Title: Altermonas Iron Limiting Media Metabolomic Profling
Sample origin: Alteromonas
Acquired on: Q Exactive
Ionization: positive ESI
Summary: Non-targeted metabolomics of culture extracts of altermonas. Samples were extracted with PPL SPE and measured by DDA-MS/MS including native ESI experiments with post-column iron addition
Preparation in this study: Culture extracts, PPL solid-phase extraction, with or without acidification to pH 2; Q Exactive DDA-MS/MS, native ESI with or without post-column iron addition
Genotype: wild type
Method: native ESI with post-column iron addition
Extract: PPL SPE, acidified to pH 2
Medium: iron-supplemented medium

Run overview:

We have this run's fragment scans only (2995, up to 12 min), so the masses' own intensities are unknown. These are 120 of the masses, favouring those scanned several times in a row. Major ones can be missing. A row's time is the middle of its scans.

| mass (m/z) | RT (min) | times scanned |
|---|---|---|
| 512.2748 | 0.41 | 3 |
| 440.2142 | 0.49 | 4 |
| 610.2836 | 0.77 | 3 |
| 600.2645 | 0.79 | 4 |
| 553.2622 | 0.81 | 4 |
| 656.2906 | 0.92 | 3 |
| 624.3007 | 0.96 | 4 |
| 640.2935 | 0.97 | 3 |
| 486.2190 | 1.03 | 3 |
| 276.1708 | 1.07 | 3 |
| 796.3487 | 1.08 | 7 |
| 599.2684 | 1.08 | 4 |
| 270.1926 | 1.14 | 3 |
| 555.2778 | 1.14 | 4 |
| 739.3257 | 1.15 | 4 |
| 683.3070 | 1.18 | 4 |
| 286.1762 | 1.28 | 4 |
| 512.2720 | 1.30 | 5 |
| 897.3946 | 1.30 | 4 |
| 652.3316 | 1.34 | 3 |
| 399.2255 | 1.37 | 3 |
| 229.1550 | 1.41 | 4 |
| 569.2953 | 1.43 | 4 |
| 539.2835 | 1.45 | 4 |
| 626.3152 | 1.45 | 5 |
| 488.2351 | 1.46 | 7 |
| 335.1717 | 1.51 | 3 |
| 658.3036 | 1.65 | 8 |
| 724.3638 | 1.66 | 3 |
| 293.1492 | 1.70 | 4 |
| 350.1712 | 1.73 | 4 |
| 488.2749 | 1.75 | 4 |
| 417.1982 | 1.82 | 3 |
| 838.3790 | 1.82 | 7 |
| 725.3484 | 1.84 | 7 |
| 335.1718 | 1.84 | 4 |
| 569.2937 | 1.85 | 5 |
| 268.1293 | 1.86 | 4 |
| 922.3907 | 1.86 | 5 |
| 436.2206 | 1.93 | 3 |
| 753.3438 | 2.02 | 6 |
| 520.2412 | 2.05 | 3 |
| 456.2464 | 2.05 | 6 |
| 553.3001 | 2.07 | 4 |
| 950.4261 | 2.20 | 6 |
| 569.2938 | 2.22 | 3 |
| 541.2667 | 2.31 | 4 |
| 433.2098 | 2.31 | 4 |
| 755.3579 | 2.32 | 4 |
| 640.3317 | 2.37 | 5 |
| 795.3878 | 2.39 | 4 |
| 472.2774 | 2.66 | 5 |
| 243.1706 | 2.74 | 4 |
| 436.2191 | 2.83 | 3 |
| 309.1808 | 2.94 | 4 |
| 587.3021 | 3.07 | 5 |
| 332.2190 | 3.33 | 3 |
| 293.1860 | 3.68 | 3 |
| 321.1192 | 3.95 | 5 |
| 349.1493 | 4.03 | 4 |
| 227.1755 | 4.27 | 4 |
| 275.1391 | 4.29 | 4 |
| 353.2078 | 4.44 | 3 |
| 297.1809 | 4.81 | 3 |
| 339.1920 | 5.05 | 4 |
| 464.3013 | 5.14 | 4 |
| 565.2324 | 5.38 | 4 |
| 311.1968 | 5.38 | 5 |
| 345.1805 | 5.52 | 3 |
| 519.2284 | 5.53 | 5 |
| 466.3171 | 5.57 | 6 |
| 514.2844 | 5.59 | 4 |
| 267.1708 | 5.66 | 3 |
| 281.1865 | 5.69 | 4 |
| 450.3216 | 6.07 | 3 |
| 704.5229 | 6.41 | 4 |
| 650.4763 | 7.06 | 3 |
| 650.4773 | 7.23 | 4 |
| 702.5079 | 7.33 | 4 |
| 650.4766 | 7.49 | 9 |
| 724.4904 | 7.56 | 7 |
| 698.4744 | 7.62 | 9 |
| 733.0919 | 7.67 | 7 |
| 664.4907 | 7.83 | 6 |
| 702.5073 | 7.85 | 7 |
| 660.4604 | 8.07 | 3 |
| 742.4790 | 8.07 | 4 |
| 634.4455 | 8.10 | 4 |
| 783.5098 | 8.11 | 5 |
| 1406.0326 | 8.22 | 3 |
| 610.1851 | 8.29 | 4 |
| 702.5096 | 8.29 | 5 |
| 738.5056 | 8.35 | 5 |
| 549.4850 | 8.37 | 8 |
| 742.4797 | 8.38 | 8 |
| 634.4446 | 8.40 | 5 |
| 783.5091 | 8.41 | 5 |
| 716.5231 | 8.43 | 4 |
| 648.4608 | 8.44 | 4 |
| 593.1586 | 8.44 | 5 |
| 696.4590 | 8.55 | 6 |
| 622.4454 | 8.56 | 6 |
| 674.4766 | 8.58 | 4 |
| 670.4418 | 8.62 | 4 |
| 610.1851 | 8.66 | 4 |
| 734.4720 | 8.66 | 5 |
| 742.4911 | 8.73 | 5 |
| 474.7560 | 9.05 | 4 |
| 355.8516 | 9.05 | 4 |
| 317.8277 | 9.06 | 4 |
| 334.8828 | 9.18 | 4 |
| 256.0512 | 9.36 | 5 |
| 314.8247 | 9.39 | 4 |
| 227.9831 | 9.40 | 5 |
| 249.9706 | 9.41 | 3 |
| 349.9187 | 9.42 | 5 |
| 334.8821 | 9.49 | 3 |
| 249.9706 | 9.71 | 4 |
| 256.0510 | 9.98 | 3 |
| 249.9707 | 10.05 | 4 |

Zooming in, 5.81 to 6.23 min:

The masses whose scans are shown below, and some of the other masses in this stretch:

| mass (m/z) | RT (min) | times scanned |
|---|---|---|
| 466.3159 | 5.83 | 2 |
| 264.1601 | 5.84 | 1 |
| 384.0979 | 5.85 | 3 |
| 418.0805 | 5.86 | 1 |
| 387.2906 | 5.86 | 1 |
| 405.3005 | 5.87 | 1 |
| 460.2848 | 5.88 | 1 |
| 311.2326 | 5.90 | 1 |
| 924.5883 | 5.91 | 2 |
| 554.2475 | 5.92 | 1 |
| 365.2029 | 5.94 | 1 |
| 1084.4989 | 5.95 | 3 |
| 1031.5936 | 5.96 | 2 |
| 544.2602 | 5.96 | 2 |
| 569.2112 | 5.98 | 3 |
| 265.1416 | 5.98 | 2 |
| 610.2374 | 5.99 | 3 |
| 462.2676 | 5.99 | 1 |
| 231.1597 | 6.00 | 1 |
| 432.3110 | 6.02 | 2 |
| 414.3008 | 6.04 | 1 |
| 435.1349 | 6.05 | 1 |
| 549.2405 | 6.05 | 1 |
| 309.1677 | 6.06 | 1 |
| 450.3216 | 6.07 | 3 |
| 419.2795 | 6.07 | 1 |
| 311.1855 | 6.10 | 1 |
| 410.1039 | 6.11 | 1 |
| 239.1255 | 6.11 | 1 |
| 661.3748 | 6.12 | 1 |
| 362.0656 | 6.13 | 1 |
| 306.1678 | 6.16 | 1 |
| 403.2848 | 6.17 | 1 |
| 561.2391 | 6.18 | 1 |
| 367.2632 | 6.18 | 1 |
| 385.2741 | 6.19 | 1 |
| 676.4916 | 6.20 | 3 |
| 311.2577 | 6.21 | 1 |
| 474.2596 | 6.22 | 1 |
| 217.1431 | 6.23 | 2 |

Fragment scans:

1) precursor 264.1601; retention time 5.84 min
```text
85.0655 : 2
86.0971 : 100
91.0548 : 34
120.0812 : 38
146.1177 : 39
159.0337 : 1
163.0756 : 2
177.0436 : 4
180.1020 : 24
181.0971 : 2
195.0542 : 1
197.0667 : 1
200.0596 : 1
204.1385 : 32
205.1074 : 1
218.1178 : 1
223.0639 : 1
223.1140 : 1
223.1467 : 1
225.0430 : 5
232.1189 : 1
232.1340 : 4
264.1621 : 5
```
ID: C15H22NO3+; most likely C15H21NO3 as [M+H]+. No structure assigned. Confidence 0.98. Likely class: Carboxylic acids and derivatives.
Fragment ions: m/z 86.0971 C5H12N+; m/z 91.0548 C7H7+; m/z 120.0812 C8H10N+; m/z 146.1177 C7H16NO2+; m/z 180.1020 C10H14NO2+ (loss of C5H8O); m/z 204.1385 C13H18NO+ (loss of C2H4O2); m/z 264.1621 C15H22NO3+ (precursor)

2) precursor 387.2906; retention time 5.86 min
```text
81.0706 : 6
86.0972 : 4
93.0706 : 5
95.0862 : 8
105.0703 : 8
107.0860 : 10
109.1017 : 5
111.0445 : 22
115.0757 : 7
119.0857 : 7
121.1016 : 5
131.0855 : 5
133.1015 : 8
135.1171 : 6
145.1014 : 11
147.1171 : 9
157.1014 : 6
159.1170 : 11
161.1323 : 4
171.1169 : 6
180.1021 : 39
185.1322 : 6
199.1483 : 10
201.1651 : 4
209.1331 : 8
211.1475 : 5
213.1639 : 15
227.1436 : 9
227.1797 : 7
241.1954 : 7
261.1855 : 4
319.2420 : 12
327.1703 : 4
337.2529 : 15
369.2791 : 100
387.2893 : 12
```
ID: Cholic Acid, Methyl Ester, COC(=O)CCC(C)C1CCC2C3C(O)CC4CC(O)CCC4(C)C3CC(O)C12C or a close isomer (C25H42O5, [M+H-2H2O]+). Confidence 0.95.
Fragment ions: m/z 81.0706 C6H9+; m/z 93.0706 C7H9+; m/z 95.0862 C7H11+; m/z 105.0703 C8H9+; m/z 107.0860 C8H11+; m/z 109.1017 C8H13+; m/z 111.0445 C6H7O2+; m/z 115.0757 C6H11O2+; m/z 119.0857 C9H11+; m/z 121.1016 C9H13+; m/z 131.0855 C10H11+; m/z 133.1015 C10H13+; m/z 135.1171 C10H15+; m/z 145.1014 C11H13+; m/z 147.1171 C11H15+; m/z 157.1014 C12H13+; m/z 159.1170 C12H15+; m/z 161.1323 C12H17+; m/z 171.1169 C13H15+; m/z 185.1322 C14H17+; m/z 199.1483 C15H19+; m/z 209.1331 C16H17+; m/z 211.1475 C16H19+; m/z 213.1639 C16H21+; m/z 227.1436 C16H19O+; m/z 227.1797 C17H23+; m/z 241.1954 C18H25+; m/z 261.1855 C17H25O2+; m/z 319.2420 C24H31+; m/z 337.2529 C24H33O+; m/z 369.2791 C25H37O2+ (loss of H2O); m/z 387.2893 C25H39O3+ (precursor)
Chance of each structure for C25H42O5 [M+H-2H2O]+: Cholic Acid, Methyl Ester, COC(=O)CCC(C)C1CCC2C3C(O)CC4CC(O)CCC4(C)C3CC(O)C12C: 46%; other: 54%

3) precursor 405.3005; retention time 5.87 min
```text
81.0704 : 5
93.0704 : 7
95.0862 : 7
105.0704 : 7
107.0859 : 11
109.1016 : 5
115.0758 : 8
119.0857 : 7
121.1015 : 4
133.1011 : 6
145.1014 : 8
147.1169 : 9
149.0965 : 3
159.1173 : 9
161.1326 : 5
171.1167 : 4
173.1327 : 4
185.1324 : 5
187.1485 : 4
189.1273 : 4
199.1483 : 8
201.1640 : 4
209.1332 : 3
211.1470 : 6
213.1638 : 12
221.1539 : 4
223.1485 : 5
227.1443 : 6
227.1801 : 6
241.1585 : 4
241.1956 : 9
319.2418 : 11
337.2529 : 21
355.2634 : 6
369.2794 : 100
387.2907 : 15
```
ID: Comes out with scan 2, and the two masses fit one molecule, C25H42O5, as [M+H-2H2O]+ there and [M+H-H2O]+ here. The ion is then C25H41O4+.
Fragment ions: m/z 81.0704 C6H9+; m/z 93.0704 C7H9+; m/z 95.0862 C7H11+; m/z 105.0704 C8H9+; m/z 107.0859 C8H11+; m/z 109.1016 C8H13+; m/z 115.0758 C6H11O2+; m/z 119.0857 C9H11+; m/z 121.1015 C9H13+; m/z 133.1011 C10H13+; m/z 145.1014 C11H13+; m/z 147.1169 C11H15+; m/z 159.1173 C12H15+; m/z 161.1326 C12H17+; m/z 173.1327 C13H17+; m/z 185.1324 C14H17+; m/z 187.1485 C14H19+; m/z 199.1483 C15H19+; m/z 213.1638 C16H21+; m/z 221.1539 C14H21O2+; m/z 227.1801 C17H23+; m/z 241.1956 C18H25+; m/z 319.2418 C24H31+; m/z 337.2529 C24H33O+; m/z 355.2634 C24H35O2+; m/z 369.2794 C25H37O2+ (loss of 2 H2O); m/z 387.2907 C25H39O3+ (loss of H2O)

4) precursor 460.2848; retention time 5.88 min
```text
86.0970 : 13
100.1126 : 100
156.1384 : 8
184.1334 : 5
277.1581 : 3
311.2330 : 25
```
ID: C22H42N3O5S+; most likely C22H41N3O5S as [M+H]+. No structure assigned. Confidence 0.71.
Fragment ions: m/z 86.0970 C5H12N+; m/z 100.1126 C6H14N+; m/z 156.1384 C9H18NO+; m/z 184.1334 C10H18NO2+; m/z 311.2330 C17H31N2O3+

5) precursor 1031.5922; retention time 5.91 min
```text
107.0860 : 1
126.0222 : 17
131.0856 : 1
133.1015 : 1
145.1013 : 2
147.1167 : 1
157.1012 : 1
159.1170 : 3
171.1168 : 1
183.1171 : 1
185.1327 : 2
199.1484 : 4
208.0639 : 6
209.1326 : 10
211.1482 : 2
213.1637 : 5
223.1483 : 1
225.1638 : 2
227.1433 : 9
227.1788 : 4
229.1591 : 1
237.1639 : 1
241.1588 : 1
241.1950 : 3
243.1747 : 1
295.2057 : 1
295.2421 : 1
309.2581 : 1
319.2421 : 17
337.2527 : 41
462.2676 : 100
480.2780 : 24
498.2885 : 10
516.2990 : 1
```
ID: Ion formula C52H91N2O14S2+; adduct and structure open. Confidence 1.00.
Fragment ions: m/z 126.0222 C2H8NO3S+; m/z 208.0639 C7H14NO4S+; m/z 213.1637 C16H21+; m/z 227.1433 C16H19O+; m/z 227.1788 C17H23+; m/z 462.2676 C26H40NO4S+; m/z 480.2780 C26H42NO5S+

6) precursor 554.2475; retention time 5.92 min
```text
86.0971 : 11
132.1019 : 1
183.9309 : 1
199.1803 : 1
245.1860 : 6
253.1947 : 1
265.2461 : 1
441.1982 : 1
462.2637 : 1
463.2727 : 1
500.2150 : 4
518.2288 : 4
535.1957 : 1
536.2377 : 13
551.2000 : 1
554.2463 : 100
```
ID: Losses from the precursor: H2O to 536.2377, 3 H2O to 500.2150. Small ions: 132.1019 C6H14NO2+, 86.0971 C5H12N+. Possible markers: 86.0971 (leucine or isoleucine immonium). Formula: undetermined. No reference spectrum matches.

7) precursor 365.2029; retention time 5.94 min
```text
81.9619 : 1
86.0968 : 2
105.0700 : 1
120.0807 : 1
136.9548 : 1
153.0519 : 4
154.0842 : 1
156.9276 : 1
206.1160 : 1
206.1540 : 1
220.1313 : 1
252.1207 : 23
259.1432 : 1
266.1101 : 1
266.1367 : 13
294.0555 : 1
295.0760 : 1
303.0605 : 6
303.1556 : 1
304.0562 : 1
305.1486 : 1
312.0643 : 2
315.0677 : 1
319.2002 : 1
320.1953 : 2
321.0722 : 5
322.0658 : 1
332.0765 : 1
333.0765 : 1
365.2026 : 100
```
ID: Small ions: 120.0807 C8H10N+, 86.0968 C5H12N+. Formula candidates: C14H29N4O7+ 0.13. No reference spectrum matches.

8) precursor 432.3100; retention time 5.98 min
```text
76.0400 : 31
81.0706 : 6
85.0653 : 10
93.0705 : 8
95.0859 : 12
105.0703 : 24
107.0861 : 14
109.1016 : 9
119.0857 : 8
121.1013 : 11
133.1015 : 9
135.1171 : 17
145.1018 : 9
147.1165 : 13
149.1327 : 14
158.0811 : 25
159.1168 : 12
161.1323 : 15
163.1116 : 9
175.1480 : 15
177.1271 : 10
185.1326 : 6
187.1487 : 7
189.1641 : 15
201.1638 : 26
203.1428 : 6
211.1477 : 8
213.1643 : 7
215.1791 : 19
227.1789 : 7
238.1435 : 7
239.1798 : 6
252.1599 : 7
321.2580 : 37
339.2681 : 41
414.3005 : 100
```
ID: Putatively Glycoursodeoxycholic acid (C26H43NO5, [M+H-H2O]+): CC(CCC(=O)NCC(=O)O)C1CCC2C3C(O)CC4CC(O)CCC4(C)C3CCC12C.
Fragment ions: m/z 76.0400 C2H6NO2+; m/z 81.0706 C6H9+; m/z 93.0705 C7H9+; m/z 95.0859 C7H11+; m/z 105.0703 C8H9+; m/z 107.0861 C8H11+; m/z 109.1016 C8H13+; m/z 119.0857 C9H11+; m/z 121.1013 C9H13+; m/z 133.1015 C10H13+; m/z 135.1171 C10H15+; m/z 145.1018 C11H13+; m/z 147.1165 C11H15+; m/z 149.1327 C11H17+; m/z 158.0811 C7H12NO3+ from *C(C)CCC(=O)NCC(=O)O; m/z 159.1168 C12H15+; m/z 161.1323 C12H17+; m/z 163.1116 C11H15O+; m/z 175.1480 C13H19+; m/z 177.1271 C12H17O+; m/z 185.1326 C14H17+; m/z 187.1487 C14H19+; m/z 189.1641 C14H21+; m/z 201.1638 C15H21+; m/z 203.1428 C14H19O+; m/z 211.1477 C16H19+; m/z 213.1643 C16H21+; m/z 215.1791 C16H23+; m/z 227.1789 C17H23+; m/z 238.1435 C13H20NO3+; m/z 252.1599 C14H22NO3+; m/z 321.2580 C24H33+; m/z 339.2681 C24H35O+ (loss of C2H7NO3); m/z 414.3005 C26H40NO3+ (loss of H2O)

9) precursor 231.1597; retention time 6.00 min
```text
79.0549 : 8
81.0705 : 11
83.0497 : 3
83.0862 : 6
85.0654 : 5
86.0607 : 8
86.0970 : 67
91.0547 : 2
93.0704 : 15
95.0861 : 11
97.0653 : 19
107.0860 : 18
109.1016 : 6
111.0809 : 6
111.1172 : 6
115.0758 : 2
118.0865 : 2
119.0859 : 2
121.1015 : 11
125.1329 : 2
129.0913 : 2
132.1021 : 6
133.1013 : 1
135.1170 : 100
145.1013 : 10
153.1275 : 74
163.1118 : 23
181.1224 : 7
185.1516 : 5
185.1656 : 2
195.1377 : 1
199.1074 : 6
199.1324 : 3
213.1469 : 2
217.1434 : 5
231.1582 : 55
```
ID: Small ions: 153.1275 C10H17O+, 111.1172 C8H15+, 111.0809 C7H11O+, 109.1016 C8H13+, 97.0653 C6H9O+, 95.0861 C7H11+, 86.0970 C5H12N+, 83.0862 C6H11+, 81.0705 C6H9+. Possible markers: 86.0970 (leucine or isoleucine immonium). Formula: undetermined. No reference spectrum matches.

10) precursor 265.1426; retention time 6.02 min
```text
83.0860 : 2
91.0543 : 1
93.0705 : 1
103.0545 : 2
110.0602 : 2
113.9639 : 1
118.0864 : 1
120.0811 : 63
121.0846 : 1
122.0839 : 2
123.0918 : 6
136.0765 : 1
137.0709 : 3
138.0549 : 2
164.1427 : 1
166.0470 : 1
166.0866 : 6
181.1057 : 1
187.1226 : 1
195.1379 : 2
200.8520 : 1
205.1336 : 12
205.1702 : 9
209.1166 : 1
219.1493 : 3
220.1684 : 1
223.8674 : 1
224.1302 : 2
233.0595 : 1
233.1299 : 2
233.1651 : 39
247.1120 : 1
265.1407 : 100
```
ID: Small ions: 123.0918 C7H11N2+, 120.0811 C8H10N+. Possible markers: 120.0811 (phenylalanine immonium). Formula: undetermined. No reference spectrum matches.

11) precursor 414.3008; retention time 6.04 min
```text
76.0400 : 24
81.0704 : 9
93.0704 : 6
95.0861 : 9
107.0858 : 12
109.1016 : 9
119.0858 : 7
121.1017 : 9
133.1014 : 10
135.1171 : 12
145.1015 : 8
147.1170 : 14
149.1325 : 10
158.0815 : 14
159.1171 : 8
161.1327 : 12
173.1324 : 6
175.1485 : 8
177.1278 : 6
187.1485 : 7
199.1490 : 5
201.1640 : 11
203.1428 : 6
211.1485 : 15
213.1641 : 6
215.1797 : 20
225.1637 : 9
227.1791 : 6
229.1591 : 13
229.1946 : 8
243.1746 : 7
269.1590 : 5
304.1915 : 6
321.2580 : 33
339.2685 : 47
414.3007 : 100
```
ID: Comes out with scan 8, and the two masses fit one molecule, C26H43NO5, as [M+H-H2O]+ there and [M+H-2H2O]+ here. The ion is then C26H40NO3+.
Fragment ions: m/z 76.0400 C2H6NO2+; m/z 81.0704 C6H9+; m/z 93.0704 C7H9+; m/z 95.0861 C7H11+; m/z 107.0858 C8H11+; m/z 109.1016 C8H13+; m/z 119.0858 C9H11+; m/z 121.1017 C9H13+; m/z 133.1014 C10H13+; m/z 135.1171 C10H15+; m/z 145.1015 C11H13+; m/z 147.1170 C11H15+; m/z 149.1325 C11H17+; m/z 158.0815 C7H12NO3+; m/z 159.1171 C12H15+; m/z 161.1327 C12H17+; m/z 173.1324 C13H17+; m/z 175.1485 C13H19+; m/z 177.1278 C12H17O+; m/z 187.1485 C14H19+; m/z 199.1490 C15H19+; m/z 201.1640 C15H21+; m/z 203.1428 C14H19O+; m/z 211.1485 C16H19+; m/z 213.1641 C16H21+; m/z 215.1797 C16H23+; m/z 225.1637 C17H21+; m/z 227.1791 C17H23+; m/z 229.1591 C16H21O+; m/z 229.1946 C17H25+; m/z 243.1746 C17H23O+; m/z 304.1915 C18H26NO3+; m/z 321.2580 C24H33+ (loss of C2H7NO3); m/z 339.2685 C24H35O+ (loss of C2H5NO2); m/z 414.3007 C26H40NO3+ (precursor)

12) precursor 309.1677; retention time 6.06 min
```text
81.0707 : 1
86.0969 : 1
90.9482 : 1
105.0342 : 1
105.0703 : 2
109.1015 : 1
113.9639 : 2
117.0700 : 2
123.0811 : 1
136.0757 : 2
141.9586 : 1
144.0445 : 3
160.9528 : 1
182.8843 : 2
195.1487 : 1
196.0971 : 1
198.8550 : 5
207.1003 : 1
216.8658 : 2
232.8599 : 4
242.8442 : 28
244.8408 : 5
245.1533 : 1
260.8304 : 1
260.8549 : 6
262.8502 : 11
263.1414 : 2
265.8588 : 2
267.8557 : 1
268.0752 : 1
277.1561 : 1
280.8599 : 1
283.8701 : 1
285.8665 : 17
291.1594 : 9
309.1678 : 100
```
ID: Small ions: 136.0757 C8H10NO+, 117.0700 C9H9+, 105.0703 C8H9+. Formula: undetermined. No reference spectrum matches.

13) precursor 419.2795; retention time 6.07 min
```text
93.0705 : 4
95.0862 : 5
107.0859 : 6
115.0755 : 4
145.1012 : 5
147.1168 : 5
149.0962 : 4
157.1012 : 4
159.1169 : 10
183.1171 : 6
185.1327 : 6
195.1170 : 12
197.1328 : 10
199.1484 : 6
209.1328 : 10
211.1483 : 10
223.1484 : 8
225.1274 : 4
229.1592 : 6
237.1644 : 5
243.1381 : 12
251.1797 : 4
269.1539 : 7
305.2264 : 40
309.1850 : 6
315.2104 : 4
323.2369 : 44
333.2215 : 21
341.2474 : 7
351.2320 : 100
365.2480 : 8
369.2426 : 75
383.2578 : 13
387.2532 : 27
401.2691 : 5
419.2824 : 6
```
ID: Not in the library, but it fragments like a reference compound (CCCCCC(C)OC(=O)CCC(C)C1CCC2C3C(=O)CC4CC(O)CCC4(C)C3CC(=O)C12C) offset by -84.0939 = -C6H12. Ion C25H39O5+, neutral C25H38O5.
Fragment ions: m/z 95.0862 C7H11+; m/z 107.0859 C8H11+; m/z 145.1012 C11H13+; m/z 147.1168 C11H15+; m/z 149.0962 C10H13O+; m/z 157.1012 C12H13+; m/z 159.1169 C12H15+; m/z 183.1171 C14H15+; m/z 185.1327 C14H17+; m/z 195.1170 C15H15+; m/z 197.1328 C15H17+; m/z 199.1484 C15H19+; m/z 209.1328 C16H17+; m/z 211.1483 C16H19+; m/z 223.1484 C17H19+; m/z 225.1274 C16H17O+; m/z 229.1592 C16H21O+; m/z 243.1381 C16H19O2+; m/z 305.2264 C23H29+; m/z 315.2104 C24H27+; m/z 323.2369 C23H31O+; m/z 333.2215 C24H29O+; m/z 341.2474 C23H33O2+ (loss of C2H6O3); m/z 351.2320 C24H31O2+; m/z 365.2480 C25H33O2+ (loss of 3 H2O); m/z 369.2426 C24H33O3+; m/z 383.2578 C25H35O3+ (loss of 2 H2O); m/z 387.2532 C24H35O4+ (loss of CH4O); m/z 401.2691 C25H37O4+ (loss of H2O); m/z 419.2824 C25H39O5+ (precursor)

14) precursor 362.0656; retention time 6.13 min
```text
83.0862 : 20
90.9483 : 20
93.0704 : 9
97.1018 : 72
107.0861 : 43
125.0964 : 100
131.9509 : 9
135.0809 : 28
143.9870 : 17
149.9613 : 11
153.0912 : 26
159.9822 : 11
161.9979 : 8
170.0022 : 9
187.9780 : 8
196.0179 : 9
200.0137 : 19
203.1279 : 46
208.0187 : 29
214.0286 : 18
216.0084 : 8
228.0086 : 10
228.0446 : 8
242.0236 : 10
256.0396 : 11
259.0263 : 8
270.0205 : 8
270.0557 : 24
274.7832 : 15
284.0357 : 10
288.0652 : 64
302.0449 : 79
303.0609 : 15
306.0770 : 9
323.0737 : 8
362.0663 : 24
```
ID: Reads as iron adduct ion (FeC13H22O8+). Confidence 0.52.

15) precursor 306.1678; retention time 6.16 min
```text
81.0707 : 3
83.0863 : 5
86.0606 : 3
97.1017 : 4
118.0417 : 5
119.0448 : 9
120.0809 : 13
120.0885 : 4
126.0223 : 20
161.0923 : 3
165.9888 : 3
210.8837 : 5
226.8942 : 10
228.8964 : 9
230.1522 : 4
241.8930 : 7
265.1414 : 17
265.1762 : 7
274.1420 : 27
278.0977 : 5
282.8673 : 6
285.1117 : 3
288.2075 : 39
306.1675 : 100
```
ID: Losses from the precursor: CH4O to 274.1420. Small ions: 161.0923 C6H13N2O3+, 120.0809 C8H10N+, 97.1017 C7H13+, 86.0606 C4H8NO+. Possible markers: 120.0809 (phenylalanine immonium). Formula: undetermined. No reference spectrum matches.

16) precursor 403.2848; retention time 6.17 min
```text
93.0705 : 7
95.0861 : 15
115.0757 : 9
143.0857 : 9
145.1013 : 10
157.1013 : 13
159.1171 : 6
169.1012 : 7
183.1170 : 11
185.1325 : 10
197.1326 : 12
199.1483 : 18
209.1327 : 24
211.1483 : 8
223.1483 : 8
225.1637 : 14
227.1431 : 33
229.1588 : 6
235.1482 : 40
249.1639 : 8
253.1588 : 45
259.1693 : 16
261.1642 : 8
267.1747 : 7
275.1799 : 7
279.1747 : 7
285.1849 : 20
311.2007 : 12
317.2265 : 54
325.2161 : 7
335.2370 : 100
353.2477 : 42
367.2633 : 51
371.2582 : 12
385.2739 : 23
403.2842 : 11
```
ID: Ion formula C25H39O4+; adduct and structure open. Confidence 0.99.
Fragment ions: m/z 93.0705 C7H9+; m/z 95.0861 C7H11+; m/z 115.0757 C6H11O2+; m/z 143.0857 C11H11+; m/z 145.1013 C11H13+; m/z 157.1013 C12H13+; m/z 159.1171 C12H15+; m/z 169.1012 C13H13+; m/z 183.1170 C14H15+; m/z 185.1325 C14H17+; m/z 197.1326 C15H17+; m/z 199.1483 C15H19+; m/z 209.1327 C16H17+; m/z 211.1483 C16H19+; m/z 225.1637 C17H21+; m/z 227.1431 C16H19O+; m/z 229.1588 C16H21O+; m/z 259.1693 C17H23O2+; m/z 285.1849 C19H25O2+; m/z 317.2265 C24H29+; m/z 325.2161 C22H29O2+; m/z 335.2370 C24H31O+; m/z 353.2477 C24H33O2+; m/z 367.2633 C25H35O2+ (loss of 2 H2O); m/z 371.2582 C24H35O3+ (loss of CH4O); m/z 385.2739 C25H37O3+ (loss of H2O); m/z 403.2842 C25H39O4+ (precursor)

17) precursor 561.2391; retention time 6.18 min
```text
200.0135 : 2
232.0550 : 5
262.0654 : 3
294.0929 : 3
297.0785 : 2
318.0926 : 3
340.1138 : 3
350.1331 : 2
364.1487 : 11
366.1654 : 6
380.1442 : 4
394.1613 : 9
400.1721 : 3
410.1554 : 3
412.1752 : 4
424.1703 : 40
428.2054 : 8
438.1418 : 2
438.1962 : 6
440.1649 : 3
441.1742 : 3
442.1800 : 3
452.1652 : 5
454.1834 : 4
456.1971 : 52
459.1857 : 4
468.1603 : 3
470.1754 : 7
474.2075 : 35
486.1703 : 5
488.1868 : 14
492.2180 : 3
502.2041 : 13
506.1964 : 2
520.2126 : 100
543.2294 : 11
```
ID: Losses from the precursor: H2O to 543.2294. Formula candidates: C27H37N4O7S+ 0.09. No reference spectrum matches.

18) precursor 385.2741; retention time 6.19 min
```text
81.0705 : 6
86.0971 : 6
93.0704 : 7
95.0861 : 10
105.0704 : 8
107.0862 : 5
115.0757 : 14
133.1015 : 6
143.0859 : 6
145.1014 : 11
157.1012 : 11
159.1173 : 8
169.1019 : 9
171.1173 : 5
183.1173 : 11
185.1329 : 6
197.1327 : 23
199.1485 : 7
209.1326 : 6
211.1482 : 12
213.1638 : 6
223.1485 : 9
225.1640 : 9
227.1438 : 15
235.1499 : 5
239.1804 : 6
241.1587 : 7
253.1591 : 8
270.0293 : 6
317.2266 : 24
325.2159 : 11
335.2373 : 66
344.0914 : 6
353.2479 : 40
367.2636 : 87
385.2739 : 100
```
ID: Ion formula C25H37O3+; adduct and structure open. Confidence 1.00. Likely class: Steroids and steroid derivatives.
Fragment ions: m/z 81.0705 C6H9+; m/z 93.0704 C7H9+; m/z 95.0861 C7H11+; m/z 105.0704 C8H9+; m/z 107.0862 C8H11+; m/z 115.0757 C6H11O2+; m/z 133.1015 C10H13+; m/z 143.0859 C11H11+; m/z 145.1014 C11H13+; m/z 157.1012 C12H13+; m/z 159.1173 C12H15+; m/z 169.1019 C13H13+; m/z 171.1173 C13H15+; m/z 183.1173 C14H15+; m/z 185.1329 C14H17+; m/z 197.1327 C15H17+; m/z 199.1485 C15H19+; m/z 209.1326 C16H17+; m/z 211.1482 C16H19+; m/z 213.1638 C16H21+; m/z 223.1485 C17H19+; m/z 225.1640 C17H21+; m/z 227.1438 C16H19O+; m/z 239.1804 C18H23+; m/z 241.1587 C17H21O+; m/z 253.1591 C18H21O+; m/z 317.2266 C24H29+; m/z 325.2159 C22H29O2+ (loss of C3H8O); m/z 335.2373 C24H31O+; m/z 353.2479 C24H33O2+ (loss of CH4O); m/z 367.2636 C25H35O2+ (loss of H2O); m/z 385.2739 C25H37O3+ (precursor)

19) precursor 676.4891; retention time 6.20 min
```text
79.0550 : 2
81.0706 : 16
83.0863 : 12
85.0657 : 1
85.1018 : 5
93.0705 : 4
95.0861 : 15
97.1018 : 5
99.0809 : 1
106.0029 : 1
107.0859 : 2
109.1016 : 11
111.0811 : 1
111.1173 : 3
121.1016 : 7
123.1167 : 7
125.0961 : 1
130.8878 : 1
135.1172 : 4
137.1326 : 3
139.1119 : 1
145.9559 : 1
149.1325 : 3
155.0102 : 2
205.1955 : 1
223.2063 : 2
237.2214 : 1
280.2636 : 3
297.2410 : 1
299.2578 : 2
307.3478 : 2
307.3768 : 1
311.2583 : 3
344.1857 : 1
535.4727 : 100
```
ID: phosphatidylethanolamine; PE 31:1; C36H70NO8P; [M+H]+.
Fragment ions: m/z 81.0706 C6H9+; m/z 83.0863 C6H11+; m/z 85.1018 C6H13+; m/z 95.0861 C7H11+; m/z 97.1018 C7H13+; m/z 109.1016 C8H13+; m/z 121.1016 C9H13+; m/z 123.1167 C9H15+; m/z 135.1172 C10H15+; m/z 535.4727 C34H63O4+

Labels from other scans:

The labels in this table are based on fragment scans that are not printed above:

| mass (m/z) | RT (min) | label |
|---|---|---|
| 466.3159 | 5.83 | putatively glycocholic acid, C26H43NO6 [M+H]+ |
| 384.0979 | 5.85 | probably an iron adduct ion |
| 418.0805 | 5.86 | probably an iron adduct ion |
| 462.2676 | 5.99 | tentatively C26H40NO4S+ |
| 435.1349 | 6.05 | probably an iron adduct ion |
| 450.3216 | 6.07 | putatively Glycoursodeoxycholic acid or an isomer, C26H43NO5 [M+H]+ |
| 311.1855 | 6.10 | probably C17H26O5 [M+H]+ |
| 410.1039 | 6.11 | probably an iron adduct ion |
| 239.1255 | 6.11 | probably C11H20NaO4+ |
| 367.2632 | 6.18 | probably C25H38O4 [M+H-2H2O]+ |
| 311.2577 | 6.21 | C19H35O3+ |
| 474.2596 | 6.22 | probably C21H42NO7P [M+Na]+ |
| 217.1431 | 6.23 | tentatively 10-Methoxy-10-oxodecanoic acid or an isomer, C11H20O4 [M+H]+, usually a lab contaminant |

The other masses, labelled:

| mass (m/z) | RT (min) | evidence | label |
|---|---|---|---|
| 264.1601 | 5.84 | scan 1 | probably C15H21NO3 [M+H]+ |
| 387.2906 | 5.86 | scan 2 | Cholic Acid, Methyl Ester or an isomer, C25H42O5 [M+H-2H2O]+ |
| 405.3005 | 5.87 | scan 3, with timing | probably [M+H-H2O]+ of the molecule that gives 387.2906 (Cholic Acid, Methyl Ester or an isomer) |
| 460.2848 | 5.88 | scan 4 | probably C22H41N3O5S [M+H]+ |
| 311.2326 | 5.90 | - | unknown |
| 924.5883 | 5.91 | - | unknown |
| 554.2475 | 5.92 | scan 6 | unknown |
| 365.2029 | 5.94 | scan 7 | unknown |
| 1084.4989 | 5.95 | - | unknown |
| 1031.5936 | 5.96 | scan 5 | C52H91N2O14S2+ |
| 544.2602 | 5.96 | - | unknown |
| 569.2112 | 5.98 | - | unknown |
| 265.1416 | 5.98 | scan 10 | unknown |
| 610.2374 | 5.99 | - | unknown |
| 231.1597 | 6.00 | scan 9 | unknown |
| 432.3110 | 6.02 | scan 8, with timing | probably [M+H-H2O]+ of the molecule that gives 450.3216 (putatively Glycoursodeoxycholic acid or an isomer) |
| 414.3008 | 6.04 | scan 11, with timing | probably [M+H-2H2O]+ of the molecule that gives 450.3216 (putatively Glycoursodeoxycholic acid or an isomer) |
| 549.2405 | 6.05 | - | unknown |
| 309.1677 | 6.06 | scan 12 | unknown |
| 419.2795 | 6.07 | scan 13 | C25H39O5+ |
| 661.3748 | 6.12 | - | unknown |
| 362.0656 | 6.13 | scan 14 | probably an iron adduct ion |
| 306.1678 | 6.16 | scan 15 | unknown |
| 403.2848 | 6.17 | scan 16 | C25H39O4+ |
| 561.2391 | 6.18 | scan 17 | unknown |
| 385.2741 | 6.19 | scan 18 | C25H37O3+ |
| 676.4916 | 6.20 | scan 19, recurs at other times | PE 31:1, C36H70NO8P [M+H]+ (perhaps background, or a peak's tail) |

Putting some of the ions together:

- At 5.86 min, 2 masses probably come from one molecule, Cholic Acid, Methyl Ester or an isomer (C25H42O5): 387.2906 [M+H-2H2O]+ and 405.3005 [M+H-H2O]+.
- At 6.07 min, 3 masses probably come from one molecule, putatively Glycoursodeoxycholic acid or an isomer (C26H43NO5): 450.3216 [M+H]+, 432.3110 [M+H-H2O]+ and 414.3008 [M+H-2H2O]+.